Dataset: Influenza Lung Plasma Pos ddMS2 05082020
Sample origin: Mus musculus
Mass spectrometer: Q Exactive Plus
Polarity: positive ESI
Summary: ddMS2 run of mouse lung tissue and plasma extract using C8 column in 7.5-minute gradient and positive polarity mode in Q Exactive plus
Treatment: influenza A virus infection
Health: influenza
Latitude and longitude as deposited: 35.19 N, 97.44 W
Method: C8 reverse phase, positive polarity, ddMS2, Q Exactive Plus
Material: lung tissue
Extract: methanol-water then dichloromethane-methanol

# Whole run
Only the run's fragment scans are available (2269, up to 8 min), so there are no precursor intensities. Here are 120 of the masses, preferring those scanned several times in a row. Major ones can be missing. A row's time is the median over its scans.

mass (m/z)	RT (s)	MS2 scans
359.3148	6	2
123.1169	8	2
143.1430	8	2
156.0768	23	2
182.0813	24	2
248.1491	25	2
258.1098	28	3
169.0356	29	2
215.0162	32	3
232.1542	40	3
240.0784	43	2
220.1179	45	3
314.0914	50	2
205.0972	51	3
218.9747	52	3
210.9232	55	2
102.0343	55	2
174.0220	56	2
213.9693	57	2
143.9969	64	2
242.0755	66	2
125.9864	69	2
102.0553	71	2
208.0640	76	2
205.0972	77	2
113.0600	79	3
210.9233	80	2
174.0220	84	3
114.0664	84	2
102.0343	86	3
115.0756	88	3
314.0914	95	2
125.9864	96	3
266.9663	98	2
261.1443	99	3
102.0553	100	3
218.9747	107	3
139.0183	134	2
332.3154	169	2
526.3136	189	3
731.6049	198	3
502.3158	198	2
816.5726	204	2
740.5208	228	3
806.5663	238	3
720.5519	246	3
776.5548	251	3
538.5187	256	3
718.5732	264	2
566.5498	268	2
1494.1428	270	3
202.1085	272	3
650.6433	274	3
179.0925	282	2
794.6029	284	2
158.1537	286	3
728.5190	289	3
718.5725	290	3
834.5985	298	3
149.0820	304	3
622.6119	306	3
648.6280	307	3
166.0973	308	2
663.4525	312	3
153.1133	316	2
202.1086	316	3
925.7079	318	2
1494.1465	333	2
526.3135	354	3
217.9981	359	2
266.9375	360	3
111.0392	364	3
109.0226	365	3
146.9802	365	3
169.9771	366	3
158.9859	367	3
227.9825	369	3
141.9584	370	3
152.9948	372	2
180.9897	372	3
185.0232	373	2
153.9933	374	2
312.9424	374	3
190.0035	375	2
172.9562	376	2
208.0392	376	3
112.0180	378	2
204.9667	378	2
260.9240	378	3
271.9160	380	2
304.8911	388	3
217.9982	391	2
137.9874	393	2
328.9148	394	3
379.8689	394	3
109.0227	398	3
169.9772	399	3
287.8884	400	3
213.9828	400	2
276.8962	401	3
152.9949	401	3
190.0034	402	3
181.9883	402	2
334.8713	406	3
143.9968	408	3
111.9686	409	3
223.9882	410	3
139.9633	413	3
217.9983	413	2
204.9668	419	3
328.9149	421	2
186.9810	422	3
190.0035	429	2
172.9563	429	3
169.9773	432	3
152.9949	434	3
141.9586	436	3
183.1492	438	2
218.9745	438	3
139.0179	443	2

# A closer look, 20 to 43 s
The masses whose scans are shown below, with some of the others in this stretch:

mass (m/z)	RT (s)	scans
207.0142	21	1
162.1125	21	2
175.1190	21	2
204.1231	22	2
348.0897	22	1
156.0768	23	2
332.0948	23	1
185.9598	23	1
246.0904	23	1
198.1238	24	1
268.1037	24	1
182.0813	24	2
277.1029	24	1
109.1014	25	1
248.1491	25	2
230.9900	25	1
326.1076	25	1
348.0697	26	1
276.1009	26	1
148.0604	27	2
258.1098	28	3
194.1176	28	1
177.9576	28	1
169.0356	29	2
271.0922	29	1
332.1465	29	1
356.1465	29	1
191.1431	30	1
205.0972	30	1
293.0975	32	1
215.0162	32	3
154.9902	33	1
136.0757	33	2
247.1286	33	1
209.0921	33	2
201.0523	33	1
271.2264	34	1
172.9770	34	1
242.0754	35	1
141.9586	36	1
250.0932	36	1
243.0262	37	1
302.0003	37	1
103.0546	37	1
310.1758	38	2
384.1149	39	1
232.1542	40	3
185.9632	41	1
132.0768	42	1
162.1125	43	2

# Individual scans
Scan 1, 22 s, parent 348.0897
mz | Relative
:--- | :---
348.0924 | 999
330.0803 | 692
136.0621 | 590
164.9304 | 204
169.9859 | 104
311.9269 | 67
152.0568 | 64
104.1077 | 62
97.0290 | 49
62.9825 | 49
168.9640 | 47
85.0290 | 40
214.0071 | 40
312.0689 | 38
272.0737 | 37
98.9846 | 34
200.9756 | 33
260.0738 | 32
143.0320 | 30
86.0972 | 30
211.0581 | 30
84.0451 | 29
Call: [M+Na]+ of C11H19NO10, probably N-Glycolylneuraminic acid, O=C(CO)NC1C(O)CC(O)(C(=O)O)OC1C(O)C(O)CO. Estimated probability 0.82. Likely class: Organooxygen compounds.
Assigned peaks: m/z 84.0451 C4H6NO+ | m/z 85.0290 C4H5O2+ | m/z 86.0972 C5H12N+ | m/z 97.0290 C5H5O2+ | m/z 104.1077 C5H14NO+ | m/z 143.0320 C4H8NaO4+ | m/z 152.0568 C4H10NO5+ (C7H9NaO5 lost) | m/z 211.0581 C8H12NaO5+ (C3H7NO5 lost) | m/z 330.0803 C11H17NNaO9+ (H2O lost) | m/z 348.0924 C11H19NNaO10+ (precursor)
Possible structures for C11H19NO10 [M+Na]+ (probability): N-Glycolylneuraminic acid, O=C(CO)NC1C(O)CC(O)(C(=O)O)OC1C(O)C(O)CO: 82% | not listed: 18%

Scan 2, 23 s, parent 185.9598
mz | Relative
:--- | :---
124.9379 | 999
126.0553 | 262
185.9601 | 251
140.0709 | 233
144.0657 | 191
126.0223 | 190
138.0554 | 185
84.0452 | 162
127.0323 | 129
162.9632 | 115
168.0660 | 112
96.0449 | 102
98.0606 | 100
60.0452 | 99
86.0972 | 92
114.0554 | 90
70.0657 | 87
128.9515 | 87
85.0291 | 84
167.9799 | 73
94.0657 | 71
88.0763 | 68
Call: No confident formula. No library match.

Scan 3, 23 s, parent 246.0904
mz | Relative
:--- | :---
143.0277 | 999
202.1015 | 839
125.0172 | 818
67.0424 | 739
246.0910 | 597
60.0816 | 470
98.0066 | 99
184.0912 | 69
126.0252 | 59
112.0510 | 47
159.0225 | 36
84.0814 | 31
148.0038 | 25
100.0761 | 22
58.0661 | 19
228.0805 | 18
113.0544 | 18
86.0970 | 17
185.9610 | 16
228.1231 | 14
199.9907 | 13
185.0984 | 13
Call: Likely formula C9H16N3O3S ([M]+, ion C9H16N3O3S+). Estimated probability 0.81.
Assigned peaks: m/z 60.0816 C3H10N+ (C6H6N2O3S lost) | m/z 98.0066 C4H4NS+ (C5H12N2O3 lost) | m/z 112.0510 C4H6N3O+ (C5H10O2S lost) | m/z 125.0172 C5H5N2S+ (C4H11NO3 lost) | m/z 143.0277 C5H7N2OS+ (C4H9NO2 lost) | m/z 184.0912 C8H14N3S+ (CH2O3 lost) | m/z 202.1015 C8H16N3OS+ (CO2 lost) | m/z 246.0910 C9H16N3O3S+ (precursor)
Possible structures (probability): C[N+](C)(C)C(C(=O)[O-])C(O)c1c[nH]c(=S)[nH]1 as [M+H]+: 27% | C[N+](C)(C)C(Cc1cnc(SO)[nH]1)C(=O)O as [M]+: 21% | not listed: 52%

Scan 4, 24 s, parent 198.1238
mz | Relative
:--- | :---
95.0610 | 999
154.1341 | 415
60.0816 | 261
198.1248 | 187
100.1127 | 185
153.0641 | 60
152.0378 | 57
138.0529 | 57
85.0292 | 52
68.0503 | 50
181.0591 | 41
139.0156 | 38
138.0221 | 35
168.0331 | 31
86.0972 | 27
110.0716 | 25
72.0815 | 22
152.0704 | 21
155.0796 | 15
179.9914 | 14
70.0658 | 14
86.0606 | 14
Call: Tentatively Hercynine, C[N+](C)(C)C(Cc1cnc[nH]1)C(=O)[O-] (C9H15N3O2, [M+H]+). Estimated probability 0.68.
Assigned peaks: m/z 60.0816 C3H10N+ (C6H6N2O2 lost) | m/z 68.0503 C4H6N+ (C5H10N2O2 lost) | m/z 85.0292 C4H5O2+ (C5H11N3 lost) | m/z 95.0610 C5H7N2+ (C4H9NO2 lost) | m/z 100.1127 C6H14N+ (C3H2N2O2 lost) | m/z 154.1341 C8H16N3+ (CO2 lost) | m/z 198.1248 C9H16N3O2+ (precursor)
Possible structures for C9H15N3O2 [M+H]+ (probability): Hercynine, C[N+](C)(C)C(Cc1cnc[nH]1)C(=O)[O-]: 68% | not listed: 32%

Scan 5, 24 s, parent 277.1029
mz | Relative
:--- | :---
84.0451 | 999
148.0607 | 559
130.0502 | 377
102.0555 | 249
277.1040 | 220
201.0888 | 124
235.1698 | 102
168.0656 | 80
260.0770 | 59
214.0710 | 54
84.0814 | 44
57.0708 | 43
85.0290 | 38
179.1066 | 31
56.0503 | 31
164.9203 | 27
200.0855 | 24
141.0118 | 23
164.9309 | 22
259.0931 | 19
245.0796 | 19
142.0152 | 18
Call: [M+H]+ of C10H16N2O7, probably .gamma.-Glutamyl-L-glutamic Acid, NC(CCC(=O)NC(CCC(=O)O)C(=O)O)C(=O)O. Estimated probability 0.81.
Assigned peaks: m/z 57.0708 C4H9+ | m/z 84.0451 C4H6NO+ (C6H11NO6 lost) | m/z 84.0814 C5H10N+ (C5H7NO7 lost) | m/z 102.0555 C4H8NO2+ (C6H9NO5 lost) | m/z 130.0502 C5H8NO3+ (C5H9NO4 lost) | m/z 148.0607 C5H10NO4+ (C5H7NO3 lost) | m/z 168.0656 C8H10NO3+ (C2H7NO4 lost) | m/z 201.0888 C8H13N2O4+ (C2H4O3 lost) | m/z 214.0710 C9H12NO5+ (CH5NO2 lost) | m/z 260.0770 C10H14NO7+ (NH3 lost) | m/z 277.1040 C10H17N2O7+ (precursor)
Possible structures for C10H16N2O7 [M+H]+ (probability): .gamma.-Glutamyl-L-glutamic Acid, NC(CCC(=O)NC(CCC(=O)O)C(=O)O)C(=O)O: 81% | Glu-glu, NC(CCC(=O)O)C(=O)NC(CCC(=O)O)C(=O)O: 5% | not listed: 14%

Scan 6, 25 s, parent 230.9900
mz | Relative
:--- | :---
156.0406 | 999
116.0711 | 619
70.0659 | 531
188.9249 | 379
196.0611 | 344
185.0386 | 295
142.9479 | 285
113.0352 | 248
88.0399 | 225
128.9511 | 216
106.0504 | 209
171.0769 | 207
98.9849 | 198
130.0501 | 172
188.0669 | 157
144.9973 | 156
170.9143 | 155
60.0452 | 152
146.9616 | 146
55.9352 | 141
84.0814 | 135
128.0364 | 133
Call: No confident formula. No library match.

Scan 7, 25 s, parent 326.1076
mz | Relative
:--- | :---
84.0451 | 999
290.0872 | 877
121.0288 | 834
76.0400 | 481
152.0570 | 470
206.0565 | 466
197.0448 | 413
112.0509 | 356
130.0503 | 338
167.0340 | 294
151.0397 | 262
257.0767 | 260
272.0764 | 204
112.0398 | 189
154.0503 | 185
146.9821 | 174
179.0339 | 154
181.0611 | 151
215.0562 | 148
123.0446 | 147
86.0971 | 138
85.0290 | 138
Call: Appears at about the same time as scan 1, and the two masses fit one molecule, C11H19NO10, as [M+Na]+ there and [M+H]+ here. Tentatively N-Glycolylneuraminic acid, O=C(CO)NC1C(O)CC(O)(C(=O)O)OC1C(O)C(O)CO (C11H19NO10, [M+H]+). Estimated probability 0.59.
Assigned peaks: m/z 76.0400 C2H6NO2+ | m/z 84.0451 C4H6NO+ | m/z 85.0290 C4H5O2+ | m/z 86.0971 C5H12N+ | m/z 112.0398 C5H6NO2+ | m/z 121.0288 C7H5O2+ | m/z 123.0446 C7H7O2+ | m/z 130.0503 C5H8NO3+ (C6H12O7 lost) | m/z 151.0397 C8H7O3+ | m/z 152.0570 C4H10NO5+ (C7H10O5 lost) | m/z 154.0503 C7H8NO3+ | m/z 167.0340 C8H7O4+ | m/z 179.0339 C9H7O4+ | m/z 197.0448 C9H9O5+ | m/z 215.0562 C9H11O6+ | m/z 272.0764 C11H14NO7+ (3 H2O lost) | m/z 290.0872 C11H16NO8+ (2 H2O lost)
Possible structures for C11H19NO10 [M+H]+ (probability): N-Glycolylneuraminic acid, O=C(CO)NC1C(O)CC(O)(C(=O)O)OC1C(O)C(O)CO: 59% | O=C(CO)NC1(O)C(O)CC(C(=O)O)OC1C(O)C(O)CO: 7% | NC1C(O)CC(OC(=O)CO)(C(=O)O)OC1C(O)C(O)CO: 5% | O=C(CO)NC(C(O)CC(=O)C(=O)O)C(O)C(O)C(O)CO: 5% | O=C(CO)NC1C(O)CC(O)(C(=O)O)OC(C(O)CO)C1O: 5% | not listed: 19%

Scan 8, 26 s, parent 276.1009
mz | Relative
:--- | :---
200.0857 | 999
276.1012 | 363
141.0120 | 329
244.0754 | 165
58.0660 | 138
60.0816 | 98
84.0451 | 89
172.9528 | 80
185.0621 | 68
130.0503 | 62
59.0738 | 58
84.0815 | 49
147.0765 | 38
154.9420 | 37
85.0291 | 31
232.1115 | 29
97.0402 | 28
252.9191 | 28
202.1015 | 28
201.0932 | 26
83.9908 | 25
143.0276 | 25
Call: Precursor loses CH4O to 244.0754. Ranked ion formulas (unconfirmed): C10H18N3O4S+ 0.59. The first would be C10H17N3O4S as [M+H]+. Under C10H18N3O4S+: fragment formulas: 244.0754 C9H14N3O3S+, 200.0857 C8H14N3OS+, 141.0120 C5H5N2OS+, 130.0503 C5H8NO3+, 84.0815 C5H10N+, 84.0451 C4H6NO+, 60.0816 C3H10N+, 58.0660 C3H8N+. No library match.

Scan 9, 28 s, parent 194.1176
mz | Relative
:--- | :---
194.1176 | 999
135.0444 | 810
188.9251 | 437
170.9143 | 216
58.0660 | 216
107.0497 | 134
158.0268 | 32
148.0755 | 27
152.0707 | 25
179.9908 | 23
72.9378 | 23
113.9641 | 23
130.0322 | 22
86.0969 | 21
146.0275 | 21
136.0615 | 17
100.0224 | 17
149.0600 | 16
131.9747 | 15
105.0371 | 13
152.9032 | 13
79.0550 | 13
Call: [M]+ of C11H16NO2; a weak lead is (4-carboxyphenyl)methyl-trimethylazanium, C[N+](C)(C)Cc1ccc(C(=O)O)cc1 or something close to it. Estimated probability 0.51.
Assigned peaks: m/z 58.0660 C3H8N+ (C8H8O2 lost) | m/z 107.0497 C7H7O+ (C4H9NO lost) | m/z 135.0444 C8H7O2+ (C3H9N lost) | m/z 194.1176 C11H16NO2+ (precursor)
Possible structures for C11H16NO2 [M]+ (probability): (4-carboxyphenyl)methyl-trimethylazanium, C[N+](C)(C)Cc1ccc(C(=O)O)cc1: 45% | (3-carboxyphenyl)methyl-trimethylazanium, C[N+](C)(C)Cc1cccc(C(=O)O)c1: 3% | not listed: 52%

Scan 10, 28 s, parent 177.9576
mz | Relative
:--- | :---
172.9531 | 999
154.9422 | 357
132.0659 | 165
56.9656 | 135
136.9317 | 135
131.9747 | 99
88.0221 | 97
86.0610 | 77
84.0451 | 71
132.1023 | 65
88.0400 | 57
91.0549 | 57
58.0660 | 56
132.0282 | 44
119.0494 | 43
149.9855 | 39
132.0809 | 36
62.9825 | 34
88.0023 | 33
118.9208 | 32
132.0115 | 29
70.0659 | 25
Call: Likely inorganic or metal-containing ion. This scan alone may not settle the call. Estimated probability 0.78.

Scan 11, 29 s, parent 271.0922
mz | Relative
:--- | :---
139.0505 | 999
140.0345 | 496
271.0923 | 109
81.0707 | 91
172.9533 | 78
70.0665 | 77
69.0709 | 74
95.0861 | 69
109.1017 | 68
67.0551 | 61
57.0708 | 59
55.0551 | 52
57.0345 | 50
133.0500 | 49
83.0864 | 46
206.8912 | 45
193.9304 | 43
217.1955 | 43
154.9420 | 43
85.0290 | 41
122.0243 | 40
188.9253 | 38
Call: Likely formula C11H14N2O6 ([M+H]+, ion C11H15N2O6+). Estimated probability 0.81.
Assigned peaks: m/z 55.0551 C4H7+ | m/z 57.0345 C3H5O+ | m/z 57.0708 C4H9+ | m/z 67.0551 C5H7+ | m/z 69.0709 C5H9+ | m/z 81.0707 C6H9+ (C5H6N2O6 lost) | m/z 83.0864 C6H11+ (C5H4N2O6 lost) | m/z 85.0290 C4H5O2+ (C7H10N2O4 lost) | m/z 95.0861 C7H11+ (C4H4N2O6 lost) | m/z 109.1017 C8H13+ (C3H2N2O6 lost) | m/z 122.0243 C6H4NO2+ (C5H11NO4 lost) | m/z 133.0500 C5H9O4+ (C6H6N2O2 lost) | m/z 139.0505 C6H7N2O2+ (C5H8O4 lost) | m/z 140.0345 C6H6NO3+ (C5H9NO3 lost) | m/z 271.0923 C11H15N2O6+ (precursor)
Possible structures for C11H14N2O6 [M+H]+ (probability): 1 Beta-ribofuranosylpyridin-4-one 3-carboxamide, NC(=O)c1cn(C2OC(CO)C(O)C2O)ccc1=O: 13% | NC(=O)c1cccn(C2OC(CO)C(O)C2O)c1=O: 6% | not listed: 81%

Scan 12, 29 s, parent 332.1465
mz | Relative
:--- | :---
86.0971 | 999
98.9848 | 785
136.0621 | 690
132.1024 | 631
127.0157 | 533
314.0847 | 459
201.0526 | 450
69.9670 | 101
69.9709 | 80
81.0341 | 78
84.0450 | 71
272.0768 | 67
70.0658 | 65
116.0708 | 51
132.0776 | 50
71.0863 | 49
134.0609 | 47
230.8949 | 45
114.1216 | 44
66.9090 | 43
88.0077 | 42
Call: Low-mass fragments fit 132.1024 C6H14NO2+, 116.0708 C5H10NO2+, 86.0971 C5H12N+, 84.0450 C4H6NO+, 81.0341 C5H5O+, 70.0658 C4H8N+. Possible markers: 86.0971 (leucine or isoleucine immonium). No confident formula. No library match.

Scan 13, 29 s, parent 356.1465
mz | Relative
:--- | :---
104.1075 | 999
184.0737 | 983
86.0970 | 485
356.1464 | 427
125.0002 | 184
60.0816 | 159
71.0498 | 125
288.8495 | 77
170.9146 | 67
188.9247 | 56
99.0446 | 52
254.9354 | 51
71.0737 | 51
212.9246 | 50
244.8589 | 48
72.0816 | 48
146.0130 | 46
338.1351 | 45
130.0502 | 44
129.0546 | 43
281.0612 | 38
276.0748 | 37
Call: A weak lead: LPC 5:1;O, C13H26NO8P, [M+H]+. Estimated probability 0.89.
Assigned peaks: m/z 60.0816 C3H10N+ | m/z 71.0498 C4H7O+ | m/z 72.0816 C4H10N+ | m/z 86.0970 C5H12N+ | m/z 99.0446 C5H7O2+ | m/z 104.1075 C5H14NO+ | m/z 125.0002 C2H6O4P+ | m/z 129.0546 C6H9O3+ | m/z 130.0502 C5H8NO3+ | m/z 184.0737 C5H15NO4P+ (C8H12O4 lost) | m/z 356.1464 C13H27NO8P+ (precursor)

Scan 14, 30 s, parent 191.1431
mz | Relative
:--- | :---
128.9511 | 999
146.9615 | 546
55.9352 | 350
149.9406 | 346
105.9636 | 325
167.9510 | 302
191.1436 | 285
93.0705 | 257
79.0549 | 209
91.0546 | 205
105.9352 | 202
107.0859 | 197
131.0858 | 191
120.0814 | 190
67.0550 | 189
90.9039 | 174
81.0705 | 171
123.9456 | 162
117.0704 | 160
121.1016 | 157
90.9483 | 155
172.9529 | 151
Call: Low-mass fragments fit 131.0858 C10H11+, 121.1016 C9H13+, 120.0814 C8H10N+, 117.0704 C9H9+, 107.0859 C8H11+, 93.0705 C7H9+, 91.0546 C7H7+, 81.0705 C6H9+, 79.0549 C6H7+, 67.0550 C5H7+. Possible markers: 120.0814 (phenylalanine immonium), 91.0546 (benzyl or tropylium). No confident formula. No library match.

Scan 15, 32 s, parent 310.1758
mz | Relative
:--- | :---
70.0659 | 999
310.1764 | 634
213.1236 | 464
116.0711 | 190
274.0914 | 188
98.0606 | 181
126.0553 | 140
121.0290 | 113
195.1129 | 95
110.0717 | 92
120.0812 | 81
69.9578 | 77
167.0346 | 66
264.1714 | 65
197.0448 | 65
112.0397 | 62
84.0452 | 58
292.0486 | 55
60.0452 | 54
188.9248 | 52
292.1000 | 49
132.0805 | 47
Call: Likely Pro-Pro-Pro, O=C(O)C1CCCN1C(=O)C1CCCN1C(=O)C1CCCN1 or a close isomer (C15H23N3O4, [M+H]+). Estimated probability 0.72.
Assigned peaks: m/z 60.0452 C2H6NO+ | m/z 70.0659 C4H8N+ | m/z 84.0452 C4H6NO+ | m/z 98.0606 C5H8NO+ | m/z 110.0717 C5H8N3+ | m/z 112.0397 C5H6NO2+ (C10H18N2O2 lost) | m/z 116.0711 C5H10NO2+ (C10H14N2O2 lost) | m/z 120.0812 C8H10N+ (C7H14N2O4 lost) | m/z 121.0290 C7H5O2+ (C8H19N3O2 lost) | m/z 126.0553 C6H8NO2+ (C9H16N2O2 lost) | m/z 132.0805 C9H10N+ (C6H14N2O4 lost) | m/z 167.0346 C8H7O4+ (C7H17N3 lost) | m/z 195.1129 C10H15N2O2+ (C5H9NO2 lost) | m/z 213.1236 C10H17N2O3+ (C5H7NO lost) | m/z 264.1714 C14H22N3O2+ (CH2O2 lost) | m/z 310.1764 C15H24N3O4+ (precursor)

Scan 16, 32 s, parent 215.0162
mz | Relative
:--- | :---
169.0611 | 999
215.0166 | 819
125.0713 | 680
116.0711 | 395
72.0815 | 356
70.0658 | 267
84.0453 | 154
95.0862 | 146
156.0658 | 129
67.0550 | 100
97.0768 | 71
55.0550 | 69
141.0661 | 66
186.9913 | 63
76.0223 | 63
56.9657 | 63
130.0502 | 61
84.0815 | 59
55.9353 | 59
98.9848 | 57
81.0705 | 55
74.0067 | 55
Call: No confident formula. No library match.

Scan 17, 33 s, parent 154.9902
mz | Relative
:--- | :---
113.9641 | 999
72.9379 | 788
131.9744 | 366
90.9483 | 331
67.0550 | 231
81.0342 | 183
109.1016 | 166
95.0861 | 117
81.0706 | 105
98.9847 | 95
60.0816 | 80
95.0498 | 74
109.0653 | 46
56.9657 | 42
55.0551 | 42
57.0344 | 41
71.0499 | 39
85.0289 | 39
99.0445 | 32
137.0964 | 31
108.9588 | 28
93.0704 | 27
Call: Reads as iron adduct ion (FeC4H7N2O+). Estimated probability 0.94.

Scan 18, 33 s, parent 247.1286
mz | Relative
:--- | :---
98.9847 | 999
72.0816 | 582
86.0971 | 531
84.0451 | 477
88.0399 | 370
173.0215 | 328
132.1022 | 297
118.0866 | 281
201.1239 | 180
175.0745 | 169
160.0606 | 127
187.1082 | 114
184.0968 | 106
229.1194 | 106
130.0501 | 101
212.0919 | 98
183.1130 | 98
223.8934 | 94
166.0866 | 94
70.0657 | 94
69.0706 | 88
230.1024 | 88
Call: Precursor loses H2O to 229.1194, CH2O2 to 201.1239, C2H4O2 to 187.1082, C5H7NO3 to 118.0866. Low-mass fragments fit 130.0501 C5H8NO3+, 118.0866 C5H12NO2+, 88.0399 C3H6NO2+, 86.0971 C5H12N+, 84.0451 C4H6NO+, 72.0816 C4H10N+, 70.0657 C4H8N+, 69.0706 C5H9+. Possible markers: 86.0971 (leucine or isoleucine immonium), 84.0451 (glutamate or glutamine fragment). No confident formula. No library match.

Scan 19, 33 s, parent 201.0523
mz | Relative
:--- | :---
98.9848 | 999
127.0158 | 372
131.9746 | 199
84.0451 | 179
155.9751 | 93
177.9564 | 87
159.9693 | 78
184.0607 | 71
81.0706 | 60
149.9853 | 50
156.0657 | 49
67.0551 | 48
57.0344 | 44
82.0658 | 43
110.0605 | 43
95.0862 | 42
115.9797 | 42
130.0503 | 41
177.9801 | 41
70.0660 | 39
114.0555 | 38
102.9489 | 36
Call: Best ion formula, uncertain: C5H14O6P+. Estimated probability 0.65.
Assigned peaks: m/z 57.0344 C3H5O+ | m/z 67.0551 C5H7+ | m/z 98.9848 H4O4P+ (C5H10O2 lost) | m/z 127.0158 C2H8O4P+ (C3H6O2 lost)

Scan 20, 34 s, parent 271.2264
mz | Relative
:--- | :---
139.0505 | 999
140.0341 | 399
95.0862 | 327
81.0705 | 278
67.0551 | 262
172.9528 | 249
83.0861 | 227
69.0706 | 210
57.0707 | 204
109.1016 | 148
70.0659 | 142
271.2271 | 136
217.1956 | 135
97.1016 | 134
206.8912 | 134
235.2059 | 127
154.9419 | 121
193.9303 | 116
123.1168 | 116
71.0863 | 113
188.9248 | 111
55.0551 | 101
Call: Precursor loses 2 H2O to 235.2059, 3 H2O to 217.1956. Low-mass fragments fit 123.1168 C9H15+, 109.1016 C8H13+, 97.1016 C7H13+, 95.0862 C7H11+, 83.0861 C6H11+, 81.0705 C6H9+, 71.0863 C5H11+, 70.0659 C4H8N+, 69.0706 C5H9+, 67.0551 C5H7+, 57.0707 C4H9+, 55.0551 C4H7+. No confident formula. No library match.

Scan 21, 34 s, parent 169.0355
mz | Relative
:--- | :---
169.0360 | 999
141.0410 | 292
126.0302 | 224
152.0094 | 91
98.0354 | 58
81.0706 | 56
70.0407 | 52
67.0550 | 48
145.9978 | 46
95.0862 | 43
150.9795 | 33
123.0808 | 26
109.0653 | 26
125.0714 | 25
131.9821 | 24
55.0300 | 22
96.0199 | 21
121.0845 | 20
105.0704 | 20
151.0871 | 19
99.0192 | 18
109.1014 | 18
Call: [M+H]+ of C5H4N4O3, probably Uric acid, O=c1[nH]c(=O)c2[nH]c(O)nc2[nH]1. Estimated probability 0.84.
Assigned peaks: m/z 55.0300 C2H3N2+ (C3H2N2O3 lost) | m/z 96.0199 C3H2N3O+ (C2H3NO2 lost) | m/z 98.0354 C3H4N3O+ (C2HNO2 lost) | m/z 99.0192 C3H3N2O2+ (C2H2N2O lost) | m/z 126.0302 C4H4N3O2+ (HNCO lost) | m/z 141.0410 C4H5N4O2+ (CO lost) | m/z 169.0360 C5H5N4O3+ (precursor)
Possible structures for C5H4N4O3 [M+H]+ (probability): Uric acid, O=c1[nH]c(=O)c2[nH]c(O)nc2[nH]1: 84% | 2,4-dihydro-1H-pyrazolo[4,3-d]pyrimidine-3,5,7-trione, O=c1[nH]c(=O)c2[nH][nH]c(=O)c2[nH]1: 4% | not listed: 12%

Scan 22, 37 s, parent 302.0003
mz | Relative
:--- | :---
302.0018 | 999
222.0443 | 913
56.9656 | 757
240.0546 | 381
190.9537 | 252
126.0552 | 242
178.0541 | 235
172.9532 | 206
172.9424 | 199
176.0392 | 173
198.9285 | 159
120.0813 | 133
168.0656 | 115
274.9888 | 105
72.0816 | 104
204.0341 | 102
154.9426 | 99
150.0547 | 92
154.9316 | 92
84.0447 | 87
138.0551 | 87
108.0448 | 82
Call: Precursor loses SO3 to 222.0443. Low-mass fragments fit 84.0447 C4H6NO+, 72.0816 C4H10N+. No confident formula. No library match.

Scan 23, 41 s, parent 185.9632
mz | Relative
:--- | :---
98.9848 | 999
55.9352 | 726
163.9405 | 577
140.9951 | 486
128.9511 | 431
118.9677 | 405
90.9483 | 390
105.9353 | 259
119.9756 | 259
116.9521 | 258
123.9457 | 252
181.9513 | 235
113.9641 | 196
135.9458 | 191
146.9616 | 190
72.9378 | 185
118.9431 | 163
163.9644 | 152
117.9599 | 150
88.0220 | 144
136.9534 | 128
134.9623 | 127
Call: Likely inorganic or metal-containing ion. Estimated probability 0.80.

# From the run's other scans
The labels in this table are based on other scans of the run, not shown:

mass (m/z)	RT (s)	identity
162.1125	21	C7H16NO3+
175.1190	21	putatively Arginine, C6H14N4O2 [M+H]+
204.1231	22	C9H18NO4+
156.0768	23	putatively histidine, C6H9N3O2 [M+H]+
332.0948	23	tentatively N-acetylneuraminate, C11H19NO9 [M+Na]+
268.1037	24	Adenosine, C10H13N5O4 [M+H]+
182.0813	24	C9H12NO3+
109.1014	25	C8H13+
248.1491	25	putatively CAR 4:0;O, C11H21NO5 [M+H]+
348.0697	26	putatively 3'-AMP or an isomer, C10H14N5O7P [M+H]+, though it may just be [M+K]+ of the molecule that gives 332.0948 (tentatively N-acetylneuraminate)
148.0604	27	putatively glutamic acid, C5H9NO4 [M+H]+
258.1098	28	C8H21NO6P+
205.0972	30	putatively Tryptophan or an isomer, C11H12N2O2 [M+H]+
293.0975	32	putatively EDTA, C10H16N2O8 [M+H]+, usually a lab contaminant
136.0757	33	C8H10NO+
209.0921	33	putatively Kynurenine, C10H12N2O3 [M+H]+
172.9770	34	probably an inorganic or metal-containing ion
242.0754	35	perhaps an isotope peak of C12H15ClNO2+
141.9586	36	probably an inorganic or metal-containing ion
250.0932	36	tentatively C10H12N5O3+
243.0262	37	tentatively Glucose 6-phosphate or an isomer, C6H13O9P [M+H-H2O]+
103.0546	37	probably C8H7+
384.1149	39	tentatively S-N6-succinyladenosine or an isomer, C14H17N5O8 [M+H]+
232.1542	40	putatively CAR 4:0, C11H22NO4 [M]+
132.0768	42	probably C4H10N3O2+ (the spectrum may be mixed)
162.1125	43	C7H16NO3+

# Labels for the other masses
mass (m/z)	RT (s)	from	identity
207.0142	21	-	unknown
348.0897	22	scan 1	likely N-Glycolylneuraminic acid, C11H19NO10 [M+Na]+
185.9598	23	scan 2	unknown
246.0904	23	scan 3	probably C9H16N3O3S [M]+
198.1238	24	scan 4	tentatively Hercynine, C9H15N3O2 [M+H]+
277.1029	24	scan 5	likely .gamma.-Glutamyl-L-glutamic Acid, C10H16N2O7 [M+H]+
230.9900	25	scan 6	unknown
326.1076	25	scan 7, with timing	probably [M+H]+ of the molecule that gives 348.0897 (likely N-Glycolylneuraminic acid)
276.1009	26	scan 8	unknown
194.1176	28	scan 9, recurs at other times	tentatively (4-carboxyphenyl)methyl-trimethylazanium or an isomer, C11H16NO2 [M]+, usually a lab contaminant (perhaps background, or a peak's tail)
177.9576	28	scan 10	probably an inorganic or metal-containing ion
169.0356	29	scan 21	likely Uric acid, C5H4N4O3 [M+H]+
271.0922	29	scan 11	probably C11H14N2O6 [M+H]+
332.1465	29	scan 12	unknown
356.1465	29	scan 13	tentatively LPC 5:1;O, C13H26NO8P [M+H]+
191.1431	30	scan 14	unknown
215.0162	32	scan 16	unknown
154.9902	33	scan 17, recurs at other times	probably an iron adduct ion (perhaps background, or a peak's tail)
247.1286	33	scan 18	unknown
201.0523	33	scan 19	tentatively C5H14O6P+
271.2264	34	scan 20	unknown
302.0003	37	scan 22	unknown
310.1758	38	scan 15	likely Pro-Pro-Pro or an isomer, C15H23N3O4 [M+H]+
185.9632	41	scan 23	probably an inorganic or metal-containing ion

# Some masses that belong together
- At 22 s, 2 masses probably come from one molecule, likely N-Glycolylneuraminic acid (C11H19NO10): 348.0897 [M+Na]+ and 326.1076 [M+H]+.